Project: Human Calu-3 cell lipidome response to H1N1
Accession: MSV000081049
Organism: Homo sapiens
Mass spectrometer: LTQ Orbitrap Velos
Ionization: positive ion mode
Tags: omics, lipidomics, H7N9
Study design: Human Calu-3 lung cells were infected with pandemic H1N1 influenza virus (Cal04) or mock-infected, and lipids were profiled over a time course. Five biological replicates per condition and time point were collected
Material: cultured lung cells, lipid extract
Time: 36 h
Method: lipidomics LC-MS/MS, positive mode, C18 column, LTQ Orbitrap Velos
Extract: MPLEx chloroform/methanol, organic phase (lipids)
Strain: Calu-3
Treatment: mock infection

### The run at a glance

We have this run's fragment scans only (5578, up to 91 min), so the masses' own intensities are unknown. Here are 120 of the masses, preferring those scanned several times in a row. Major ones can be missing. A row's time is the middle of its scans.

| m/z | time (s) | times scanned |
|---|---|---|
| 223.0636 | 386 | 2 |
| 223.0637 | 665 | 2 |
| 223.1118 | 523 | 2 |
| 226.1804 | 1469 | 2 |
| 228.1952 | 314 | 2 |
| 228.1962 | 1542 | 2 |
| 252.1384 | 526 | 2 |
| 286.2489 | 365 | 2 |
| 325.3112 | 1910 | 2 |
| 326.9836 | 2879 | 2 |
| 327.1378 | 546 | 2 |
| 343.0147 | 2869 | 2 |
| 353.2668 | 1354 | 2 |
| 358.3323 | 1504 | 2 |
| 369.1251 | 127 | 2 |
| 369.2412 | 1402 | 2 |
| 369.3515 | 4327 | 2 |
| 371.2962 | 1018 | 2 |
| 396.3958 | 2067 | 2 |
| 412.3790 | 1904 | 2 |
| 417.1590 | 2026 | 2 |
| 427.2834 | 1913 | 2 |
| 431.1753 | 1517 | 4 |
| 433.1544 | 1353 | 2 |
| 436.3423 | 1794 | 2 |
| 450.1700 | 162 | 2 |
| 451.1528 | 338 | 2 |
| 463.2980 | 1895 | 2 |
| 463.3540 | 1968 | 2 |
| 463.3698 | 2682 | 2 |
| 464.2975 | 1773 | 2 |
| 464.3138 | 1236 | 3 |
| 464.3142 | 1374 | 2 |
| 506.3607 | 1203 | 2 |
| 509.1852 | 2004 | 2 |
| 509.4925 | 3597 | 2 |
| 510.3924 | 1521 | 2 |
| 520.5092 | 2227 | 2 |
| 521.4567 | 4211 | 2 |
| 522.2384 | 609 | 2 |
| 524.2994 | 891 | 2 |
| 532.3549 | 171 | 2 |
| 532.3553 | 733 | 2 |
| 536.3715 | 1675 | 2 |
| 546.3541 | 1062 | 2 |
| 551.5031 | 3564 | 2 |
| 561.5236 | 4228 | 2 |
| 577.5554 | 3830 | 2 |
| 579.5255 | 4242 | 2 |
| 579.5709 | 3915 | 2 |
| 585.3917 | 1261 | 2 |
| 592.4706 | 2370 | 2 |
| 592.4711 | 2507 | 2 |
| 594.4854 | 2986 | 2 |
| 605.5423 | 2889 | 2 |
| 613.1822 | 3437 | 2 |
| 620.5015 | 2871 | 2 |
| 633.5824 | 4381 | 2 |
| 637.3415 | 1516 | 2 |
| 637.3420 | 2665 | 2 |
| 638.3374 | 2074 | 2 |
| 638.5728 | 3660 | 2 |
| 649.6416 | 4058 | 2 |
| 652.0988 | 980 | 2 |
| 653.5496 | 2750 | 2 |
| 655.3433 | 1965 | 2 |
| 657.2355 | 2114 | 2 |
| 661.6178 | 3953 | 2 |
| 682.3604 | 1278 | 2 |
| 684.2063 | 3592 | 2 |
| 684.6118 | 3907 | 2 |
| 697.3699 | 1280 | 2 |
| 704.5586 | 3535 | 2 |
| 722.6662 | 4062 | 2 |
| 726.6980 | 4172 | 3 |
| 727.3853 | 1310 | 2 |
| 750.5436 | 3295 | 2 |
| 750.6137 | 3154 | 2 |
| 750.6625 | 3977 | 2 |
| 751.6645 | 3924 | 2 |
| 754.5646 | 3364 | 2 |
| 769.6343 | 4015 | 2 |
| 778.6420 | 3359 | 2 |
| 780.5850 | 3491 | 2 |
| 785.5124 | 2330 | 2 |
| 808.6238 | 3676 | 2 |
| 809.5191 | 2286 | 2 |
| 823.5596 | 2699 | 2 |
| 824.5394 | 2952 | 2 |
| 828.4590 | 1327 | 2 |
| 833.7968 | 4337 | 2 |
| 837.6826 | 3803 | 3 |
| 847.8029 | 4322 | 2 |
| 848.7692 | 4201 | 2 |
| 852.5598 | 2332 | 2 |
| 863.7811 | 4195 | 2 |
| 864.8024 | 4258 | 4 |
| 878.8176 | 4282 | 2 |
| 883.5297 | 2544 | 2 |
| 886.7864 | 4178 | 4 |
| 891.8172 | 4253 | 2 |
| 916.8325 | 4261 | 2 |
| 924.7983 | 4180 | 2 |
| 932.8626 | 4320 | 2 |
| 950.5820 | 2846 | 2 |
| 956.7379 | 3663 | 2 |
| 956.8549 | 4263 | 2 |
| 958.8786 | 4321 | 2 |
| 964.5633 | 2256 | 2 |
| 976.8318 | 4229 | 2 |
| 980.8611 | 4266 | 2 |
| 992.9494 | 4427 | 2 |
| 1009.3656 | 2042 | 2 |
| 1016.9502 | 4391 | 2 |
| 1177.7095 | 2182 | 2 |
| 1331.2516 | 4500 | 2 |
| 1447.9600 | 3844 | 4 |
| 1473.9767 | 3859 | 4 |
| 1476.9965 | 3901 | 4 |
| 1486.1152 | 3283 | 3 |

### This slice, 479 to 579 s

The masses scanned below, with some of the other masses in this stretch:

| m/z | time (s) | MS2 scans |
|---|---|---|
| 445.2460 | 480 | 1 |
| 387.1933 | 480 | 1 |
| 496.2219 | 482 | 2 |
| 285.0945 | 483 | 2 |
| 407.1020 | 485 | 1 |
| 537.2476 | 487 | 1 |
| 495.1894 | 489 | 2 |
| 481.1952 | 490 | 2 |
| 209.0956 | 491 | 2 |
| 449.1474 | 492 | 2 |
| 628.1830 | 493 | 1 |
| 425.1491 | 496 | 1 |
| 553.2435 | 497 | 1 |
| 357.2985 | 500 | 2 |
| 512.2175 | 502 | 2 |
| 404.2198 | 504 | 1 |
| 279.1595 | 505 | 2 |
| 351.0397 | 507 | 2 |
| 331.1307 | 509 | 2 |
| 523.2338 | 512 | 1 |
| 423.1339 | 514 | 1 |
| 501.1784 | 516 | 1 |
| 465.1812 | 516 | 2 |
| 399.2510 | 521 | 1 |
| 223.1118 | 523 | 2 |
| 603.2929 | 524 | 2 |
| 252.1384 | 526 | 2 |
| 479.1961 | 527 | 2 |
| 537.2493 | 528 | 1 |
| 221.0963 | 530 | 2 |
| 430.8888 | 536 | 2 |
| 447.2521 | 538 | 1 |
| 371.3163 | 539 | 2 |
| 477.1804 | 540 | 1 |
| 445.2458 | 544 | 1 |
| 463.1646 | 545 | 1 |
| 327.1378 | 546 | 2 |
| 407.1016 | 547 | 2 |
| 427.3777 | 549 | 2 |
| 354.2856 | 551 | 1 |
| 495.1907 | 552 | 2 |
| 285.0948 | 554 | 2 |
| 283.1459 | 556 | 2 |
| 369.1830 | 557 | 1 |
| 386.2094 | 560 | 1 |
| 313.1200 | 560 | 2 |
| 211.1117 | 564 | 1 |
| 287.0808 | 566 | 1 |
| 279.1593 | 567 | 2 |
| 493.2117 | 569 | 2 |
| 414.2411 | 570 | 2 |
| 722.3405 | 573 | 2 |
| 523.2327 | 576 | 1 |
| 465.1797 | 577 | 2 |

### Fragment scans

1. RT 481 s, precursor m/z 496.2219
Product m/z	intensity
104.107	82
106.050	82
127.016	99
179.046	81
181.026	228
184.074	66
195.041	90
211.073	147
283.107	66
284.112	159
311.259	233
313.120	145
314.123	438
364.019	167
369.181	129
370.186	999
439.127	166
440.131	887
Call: Fragments with one fitting formula: 106.050 C3H8NO3+, 104.107 C5H14NO+.

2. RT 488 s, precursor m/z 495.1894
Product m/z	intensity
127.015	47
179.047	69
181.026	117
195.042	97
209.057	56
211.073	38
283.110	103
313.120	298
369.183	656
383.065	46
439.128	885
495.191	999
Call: Tentative formulas, best first: C21H37O9P2+ 0.10.

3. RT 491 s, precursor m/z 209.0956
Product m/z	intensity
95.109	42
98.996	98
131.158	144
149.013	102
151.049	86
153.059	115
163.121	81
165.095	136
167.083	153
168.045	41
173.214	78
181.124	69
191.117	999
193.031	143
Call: The ion is C15H13O+. This scan alone may not settle the call. Some main peaks are unassigned, so the spectrum may be mixed.

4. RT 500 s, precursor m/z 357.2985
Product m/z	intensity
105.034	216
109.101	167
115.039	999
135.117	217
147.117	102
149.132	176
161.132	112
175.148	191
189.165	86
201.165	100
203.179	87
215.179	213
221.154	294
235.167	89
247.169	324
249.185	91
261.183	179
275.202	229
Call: Likely formula C21H40O4 ([M+H]+, ion C21H41O4+). This scan alone may not settle the call.
Fragment ions: 105.034 C7H5O+; 109.101 C8H13+; 115.039 C5H7O3+; 135.117 C10H15+; 147.117 C11H15+; 149.132 C11H17+; 161.132 C12H17+; 175.148 C13H19+

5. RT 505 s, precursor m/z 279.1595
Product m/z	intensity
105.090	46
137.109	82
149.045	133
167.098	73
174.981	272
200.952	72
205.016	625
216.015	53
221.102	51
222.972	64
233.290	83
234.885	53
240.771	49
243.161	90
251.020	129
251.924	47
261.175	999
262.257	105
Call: Tentative composition C16H23O4+. This scan alone may not settle the call. Some main peaks are unassigned, so the spectrum may be mixed.

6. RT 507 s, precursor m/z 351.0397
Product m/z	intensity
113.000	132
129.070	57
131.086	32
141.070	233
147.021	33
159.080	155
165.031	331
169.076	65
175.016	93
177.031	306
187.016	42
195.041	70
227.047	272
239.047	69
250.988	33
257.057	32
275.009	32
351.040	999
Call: Reads as calcium adduct ion (CaC14H15O8+).

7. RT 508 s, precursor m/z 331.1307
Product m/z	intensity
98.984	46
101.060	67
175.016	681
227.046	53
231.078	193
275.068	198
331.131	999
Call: Tentative composition C15H24O6P+.
Chance of each structure for C15H23O6P [M+H]+: CCCCOP(=O)(OCC1(CO)COC1)Oc1ccccc1 (in silico) (0.15); none of these (0.85)
Fragment ions: 98.984 H4O4P+; 101.060 C5H9O2+; 175.016 C6H8O4P+ loss of C9H16O2; 227.046 C10H12O4P+ loss of C5H12O2; 231.078 C10H16O4P+ loss of C5H8O2; 275.068 C11H16O6P+ loss of C4H8; 331.131 C15H24O6P+ precursor

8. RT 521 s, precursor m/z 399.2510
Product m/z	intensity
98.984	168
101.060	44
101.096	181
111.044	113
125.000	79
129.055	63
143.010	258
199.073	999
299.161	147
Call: Level 3: C18H39O7P | [M+H]+ | Tri(butoxyethyl)phosphate or isomer | CCCCOCCOP(=O)(OCCOCCCC)OCCOCCCC. Belongs to Organic acids and derivatives > Organic phosphoric acids and derivatives.
Fragment ions: 125.000 C2H6O4P+; 143.010 C2H8O5P+; 199.073 C6H16O5P+; 299.161 C12H28O6P+ loss of C6H12O

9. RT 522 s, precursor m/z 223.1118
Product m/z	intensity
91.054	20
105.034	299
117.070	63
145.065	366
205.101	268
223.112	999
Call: Likely formula C16H14O ([M+H]+, ion C16H15O+).
Chance of each structure for C16H14O [M+H]+: Dypnone, CC(=CC(=O)c1ccccc1)c1ccccc1 (0.27); 2-methyl-1,3-diphenylprop-2-en-1-one, CC(=Cc1ccccc1)C(=O)c1ccccc1 (0.04); none of these (0.69)
Fragment ions: 91.054 C7H7+ loss of C9H8O; 105.034 C7H5O+ loss of C9H10; 117.070 C9H9+ loss of C7H6O; 145.065 C10H9O+ loss of C6H6; 205.101 C16H13+ loss of H2O; 223.112 C16H15O+ precursor

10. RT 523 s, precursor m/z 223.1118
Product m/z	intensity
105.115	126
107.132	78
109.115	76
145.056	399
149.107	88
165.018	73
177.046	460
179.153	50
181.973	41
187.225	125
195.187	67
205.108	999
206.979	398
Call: The ion is C16H15O+. This scan alone may not settle the call. Some main peaks are unassigned, so the spectrum may be mixed.

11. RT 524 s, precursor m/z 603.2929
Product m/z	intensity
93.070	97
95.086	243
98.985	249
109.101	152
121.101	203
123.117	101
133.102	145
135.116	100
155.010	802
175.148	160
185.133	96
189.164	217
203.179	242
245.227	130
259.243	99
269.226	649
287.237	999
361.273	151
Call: Tentative composition C29H48O11P+.
Fragment ions: 93.070 C7H9+; 95.086 C7H11+; 98.985 H4O4P+; 109.101 C8H13+; 121.101 C9H13+; 123.117 C9H15+; 133.102 C10H13+; 135.116 C10H15+; 155.010 C3H8O5P+; 175.148 C13H19+; 185.133 C14H17+; 189.164 C14H21+; 203.179 C15H23+; 245.227 C18H29+; 259.243 C19H31+; 269.226 C20H29+; 287.237 C20H31O+; 361.273 C23H37O3+

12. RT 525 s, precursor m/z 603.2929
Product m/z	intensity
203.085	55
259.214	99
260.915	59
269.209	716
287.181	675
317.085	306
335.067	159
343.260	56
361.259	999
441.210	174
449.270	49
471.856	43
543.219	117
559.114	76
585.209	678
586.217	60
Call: Tentative composition C29H48O11P+. This scan alone may not settle the call.

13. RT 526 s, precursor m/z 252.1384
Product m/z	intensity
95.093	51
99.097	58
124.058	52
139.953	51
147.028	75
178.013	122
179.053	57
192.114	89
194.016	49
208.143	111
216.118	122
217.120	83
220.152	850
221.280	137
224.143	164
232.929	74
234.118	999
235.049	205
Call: The ion is C17H18NO+. This scan alone may not settle the call. Some main peaks are unassigned, so the spectrum may be mixed.

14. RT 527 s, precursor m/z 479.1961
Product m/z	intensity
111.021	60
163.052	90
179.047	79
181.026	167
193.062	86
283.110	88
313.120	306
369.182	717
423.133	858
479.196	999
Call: Tentative composition C21H37O8P2+.
Fragment ions: 111.021 C2H8O3P+; 163.052 C6H12O3P+; 179.047 C6H12O4P+; 181.026 C5H10O5P+; 193.062 C7H14O4P+; 283.110 C14H20O4P+ loss of C7H17O4P; 313.120 C15H22O5P+ loss of C6H15O3P; 369.182 C19H30O5P+ loss of C2H7O3P; 423.133 C17H29O8P2+ loss of C4H8; 479.196 C21H37O8P2+ precursor

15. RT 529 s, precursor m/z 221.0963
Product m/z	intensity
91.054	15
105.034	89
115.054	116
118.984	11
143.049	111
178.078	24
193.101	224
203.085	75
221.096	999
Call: The ion is C16H13O+.
Fragment ions: 91.054 C7H7+ loss of C9H6O; 105.034 C7H5O+ loss of C9H8; 115.054 C9H7+ loss of C7H6O; 143.049 C10H7O+ loss of C6H6; 178.078 C14H10+•; 193.101 C15H13+ loss of CO; 203.085 C16H11+ loss of H2O; 221.096 C16H13O+ precursor

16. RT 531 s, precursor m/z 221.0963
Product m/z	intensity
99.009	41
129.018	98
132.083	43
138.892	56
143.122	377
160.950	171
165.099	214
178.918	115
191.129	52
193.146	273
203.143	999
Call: The ion is C16H13O+. This scan alone may not settle the call. Some main peaks are unassigned, so the spectrum may be mixed.

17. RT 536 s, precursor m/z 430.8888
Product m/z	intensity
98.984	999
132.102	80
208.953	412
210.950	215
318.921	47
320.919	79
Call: Reads as inorganic or metal-containing ion.

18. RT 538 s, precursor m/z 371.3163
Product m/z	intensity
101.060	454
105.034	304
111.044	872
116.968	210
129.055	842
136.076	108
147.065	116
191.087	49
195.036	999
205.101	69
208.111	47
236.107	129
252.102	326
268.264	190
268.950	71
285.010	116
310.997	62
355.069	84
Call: The ion is C22H43O4+. Likely class: Fatty Acyls.
Fragment ions: 101.060 C5H9O2+; 105.034 C7H5O+; 111.044 C6H7O2+; 129.055 C6H9O3+; 147.065 C6H11O4+

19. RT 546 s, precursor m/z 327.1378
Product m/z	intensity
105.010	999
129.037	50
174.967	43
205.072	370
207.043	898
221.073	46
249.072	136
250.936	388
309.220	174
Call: The ion is C23H19O2+. This scan alone may not settle the call. Some main peaks are unassigned, so the spectrum may be mixed.

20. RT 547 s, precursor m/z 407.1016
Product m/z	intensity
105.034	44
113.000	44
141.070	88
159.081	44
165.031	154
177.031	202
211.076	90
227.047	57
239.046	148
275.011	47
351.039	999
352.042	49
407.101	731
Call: Tentative composition C16H25O8P2+.
Chance of each structure for C16H24O8P2 [M+H]+: COP1(=O)OCC2(CO1)COP(=O)(Oc1ccc(C(C)(C)C)cc1)OC2 (in silico) (0.14); none of these (0.86)
Fragment ions: 105.034 C7H5O+; 113.000 CH6O4P+; 141.070 C11H9+; 159.081 C11H11O+; 165.031 C5H10O4P+; 177.031 C6H10O4P+; 211.076 C14H11O2+; 227.047 C10H12O4P+ loss of C6H13O4P; 239.046 C11H12O4P+ loss of C5H13O4P; 275.011 C13H8O5P+; 351.039 C12H17O8P2+ loss of C4H8; 407.101 C16H25O8P2+ precursor

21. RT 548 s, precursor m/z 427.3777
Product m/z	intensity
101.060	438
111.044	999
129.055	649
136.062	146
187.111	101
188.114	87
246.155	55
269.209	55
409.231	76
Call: Likely formula C26H50O4 ([M+H]+, ion C26H51O4+).
Chance of each structure for C26H50O4 [M+H]+: bis(8-methylnonyl) hexanedioate, CC(C)CCCCCCCOC(=O)CCCCC(=O)OCCCCCCCC(C)C (0.21); didecyl hexanedioate, CCCCCCCCCCOC(=O)CCCCC(=O)OCCCCCCCCCC (0.08); bis(5-methyl-2-propan-2-ylhexyl) hexanedioate, CC(C)CCC(COC(=O)CCCCC(=O)OCC(CCC(C)C)C(C)C)C(C)C (0.03); none of these (0.68)
Fragment ions: 101.060 C5H9O2+; 111.044 C6H7O2+; 129.055 C6H9O3+

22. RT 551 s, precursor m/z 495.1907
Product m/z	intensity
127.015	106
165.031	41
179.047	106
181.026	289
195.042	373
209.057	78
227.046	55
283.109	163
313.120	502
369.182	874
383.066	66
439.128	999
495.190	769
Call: Precursor loses C4H8 to 439.128. Tentative formulas, best first: C21H37O9P2+ 0.62. Top candidate: [M+H]+ of C21H36O9P2. Assuming C21H37O9P2+: fragment formulas: 439.128 C17H29O9P2+, 383.066 C13H21O9P2+, 369.182 C19H30O5P+, 313.120 C15H22O5P+, 283.109 C14H20O4P+, 227.046 C10H12O4P+, 209.057 C7H14O5P+, 195.042 C6H12O5P+, 181.026 C5H10O5P+, 179.047 C6H12O4P+, 165.031 C5H10O4P+, 127.015 C2H8O4P+.

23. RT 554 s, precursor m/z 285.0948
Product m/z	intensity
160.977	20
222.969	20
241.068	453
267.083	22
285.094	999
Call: Tentative formulas, best first: C11H18NaO7+ 0.54; C17H17O2S+ 0.38. Top candidate: [M+Na]+ of C11H18O7. Assuming C11H18NaO7+: fragments: 267.083 C11H16NaO6+, 241.068 C9H14NaO6+.

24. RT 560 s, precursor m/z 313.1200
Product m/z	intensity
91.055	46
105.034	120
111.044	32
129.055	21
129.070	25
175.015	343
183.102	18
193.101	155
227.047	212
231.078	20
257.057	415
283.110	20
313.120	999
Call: Precursor loses C4H8 to 257.057. Fragments with one fitting formula: 129.070 C10H9+, 91.055 C7H7+. Tentative formulas, best first: C15H22O5P+ 0.44.

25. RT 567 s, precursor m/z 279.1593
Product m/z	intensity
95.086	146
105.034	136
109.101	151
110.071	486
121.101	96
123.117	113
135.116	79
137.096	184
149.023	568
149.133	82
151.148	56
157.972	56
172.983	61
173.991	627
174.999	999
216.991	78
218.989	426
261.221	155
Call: Tentative composition C16H23O4+.

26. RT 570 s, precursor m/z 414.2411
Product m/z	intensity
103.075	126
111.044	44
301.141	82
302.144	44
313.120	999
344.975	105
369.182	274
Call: Precursor loses C2H7N to 369.182. Fragments with one fitting formula: 103.075 C5H11O2+. Tentative formulas, best first: C21H37NO5P+ 0.24.

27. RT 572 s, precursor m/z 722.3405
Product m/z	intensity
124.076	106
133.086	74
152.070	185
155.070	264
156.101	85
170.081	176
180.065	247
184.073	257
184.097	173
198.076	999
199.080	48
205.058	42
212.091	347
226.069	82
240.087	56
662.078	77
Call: Fragments with one fitting formula: 155.070 C8H11O3+, 133.086 C6H13O3+, 124.076 C7H10NO+. Tentative formulas, best first: C36H52NO14+ 0.27.

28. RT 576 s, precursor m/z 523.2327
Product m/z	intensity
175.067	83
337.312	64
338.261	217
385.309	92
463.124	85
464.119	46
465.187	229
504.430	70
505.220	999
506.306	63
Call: Tentative composition C30H35O8+.
Fragment ions: 505.220 C30H33O7+ loss of H2O

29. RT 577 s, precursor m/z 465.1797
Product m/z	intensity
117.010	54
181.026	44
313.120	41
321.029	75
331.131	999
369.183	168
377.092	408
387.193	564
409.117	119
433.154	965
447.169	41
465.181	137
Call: Precursor loses CH4O to 433.154, C4H8 to 409.117. Tentative formulas, best first: C23H30ClN2O6+ 0.08.

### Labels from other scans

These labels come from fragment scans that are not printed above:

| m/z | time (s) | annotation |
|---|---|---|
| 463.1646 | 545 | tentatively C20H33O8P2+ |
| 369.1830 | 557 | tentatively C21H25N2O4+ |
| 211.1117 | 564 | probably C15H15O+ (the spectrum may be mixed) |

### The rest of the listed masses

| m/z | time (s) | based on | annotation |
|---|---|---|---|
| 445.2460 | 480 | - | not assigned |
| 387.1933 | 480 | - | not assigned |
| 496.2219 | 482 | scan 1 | not assigned |
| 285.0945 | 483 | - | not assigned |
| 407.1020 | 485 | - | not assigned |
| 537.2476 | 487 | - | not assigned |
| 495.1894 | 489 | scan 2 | not assigned |
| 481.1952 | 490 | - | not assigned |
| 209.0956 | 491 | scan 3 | probably C15H13O+ (the spectrum may be mixed) |
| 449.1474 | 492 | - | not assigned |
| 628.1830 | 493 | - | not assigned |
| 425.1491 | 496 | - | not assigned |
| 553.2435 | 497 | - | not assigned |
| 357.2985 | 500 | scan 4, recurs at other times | probably C21H40O4 [M+H]+ (perhaps background, or a peak's tail) |
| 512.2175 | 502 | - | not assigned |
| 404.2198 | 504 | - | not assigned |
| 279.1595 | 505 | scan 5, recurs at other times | tentatively C16H23O4+ (the spectrum may be mixed) (perhaps background, or a peak's tail) |
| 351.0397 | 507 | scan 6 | probably a calcium adduct ion |
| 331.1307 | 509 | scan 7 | tentatively C15H24O6P+ |
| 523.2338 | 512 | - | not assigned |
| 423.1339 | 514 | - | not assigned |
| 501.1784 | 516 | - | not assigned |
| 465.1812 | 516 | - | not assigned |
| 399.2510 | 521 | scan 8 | tentatively Tri(butoxyethyl)phosphate or an isomer, C18H39O7P [M+H]+, usually a lab contaminant |
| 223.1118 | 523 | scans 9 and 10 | probably C16H14O [M+H]+ |
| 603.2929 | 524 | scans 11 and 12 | tentatively C29H48O11P+ |
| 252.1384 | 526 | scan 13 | probably C17H18NO+ (the spectrum may be mixed) |
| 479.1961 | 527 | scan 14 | tentatively C21H37O8P2+ |
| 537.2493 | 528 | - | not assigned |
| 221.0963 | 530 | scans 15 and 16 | C16H13O+ |
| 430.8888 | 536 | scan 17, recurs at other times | probably an inorganic or metal-containing ion (perhaps background, or a peak's tail) |
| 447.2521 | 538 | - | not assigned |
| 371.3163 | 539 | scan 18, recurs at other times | C22H43O4+ (perhaps background, or a peak's tail) |
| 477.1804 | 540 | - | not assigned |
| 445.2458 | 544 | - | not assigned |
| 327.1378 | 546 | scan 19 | probably C23H19O2+ (the spectrum may be mixed) |
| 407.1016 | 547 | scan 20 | tentatively C16H25O8P2+ |
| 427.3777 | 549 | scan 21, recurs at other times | probably C26H50O4 [M+H]+ (perhaps background, or a peak's tail) |
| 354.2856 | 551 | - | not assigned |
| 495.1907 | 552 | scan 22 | not assigned |
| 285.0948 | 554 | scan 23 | not assigned |
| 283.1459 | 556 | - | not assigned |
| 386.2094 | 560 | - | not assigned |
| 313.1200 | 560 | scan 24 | not assigned |
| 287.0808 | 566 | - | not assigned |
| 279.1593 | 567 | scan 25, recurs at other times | tentatively C16H23O4+ (perhaps background, or a peak's tail) |
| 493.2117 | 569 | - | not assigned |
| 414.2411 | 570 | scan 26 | not assigned |
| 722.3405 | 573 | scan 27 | not assigned |
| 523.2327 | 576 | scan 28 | tentatively C30H35O8+ |
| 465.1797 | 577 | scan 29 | not assigned |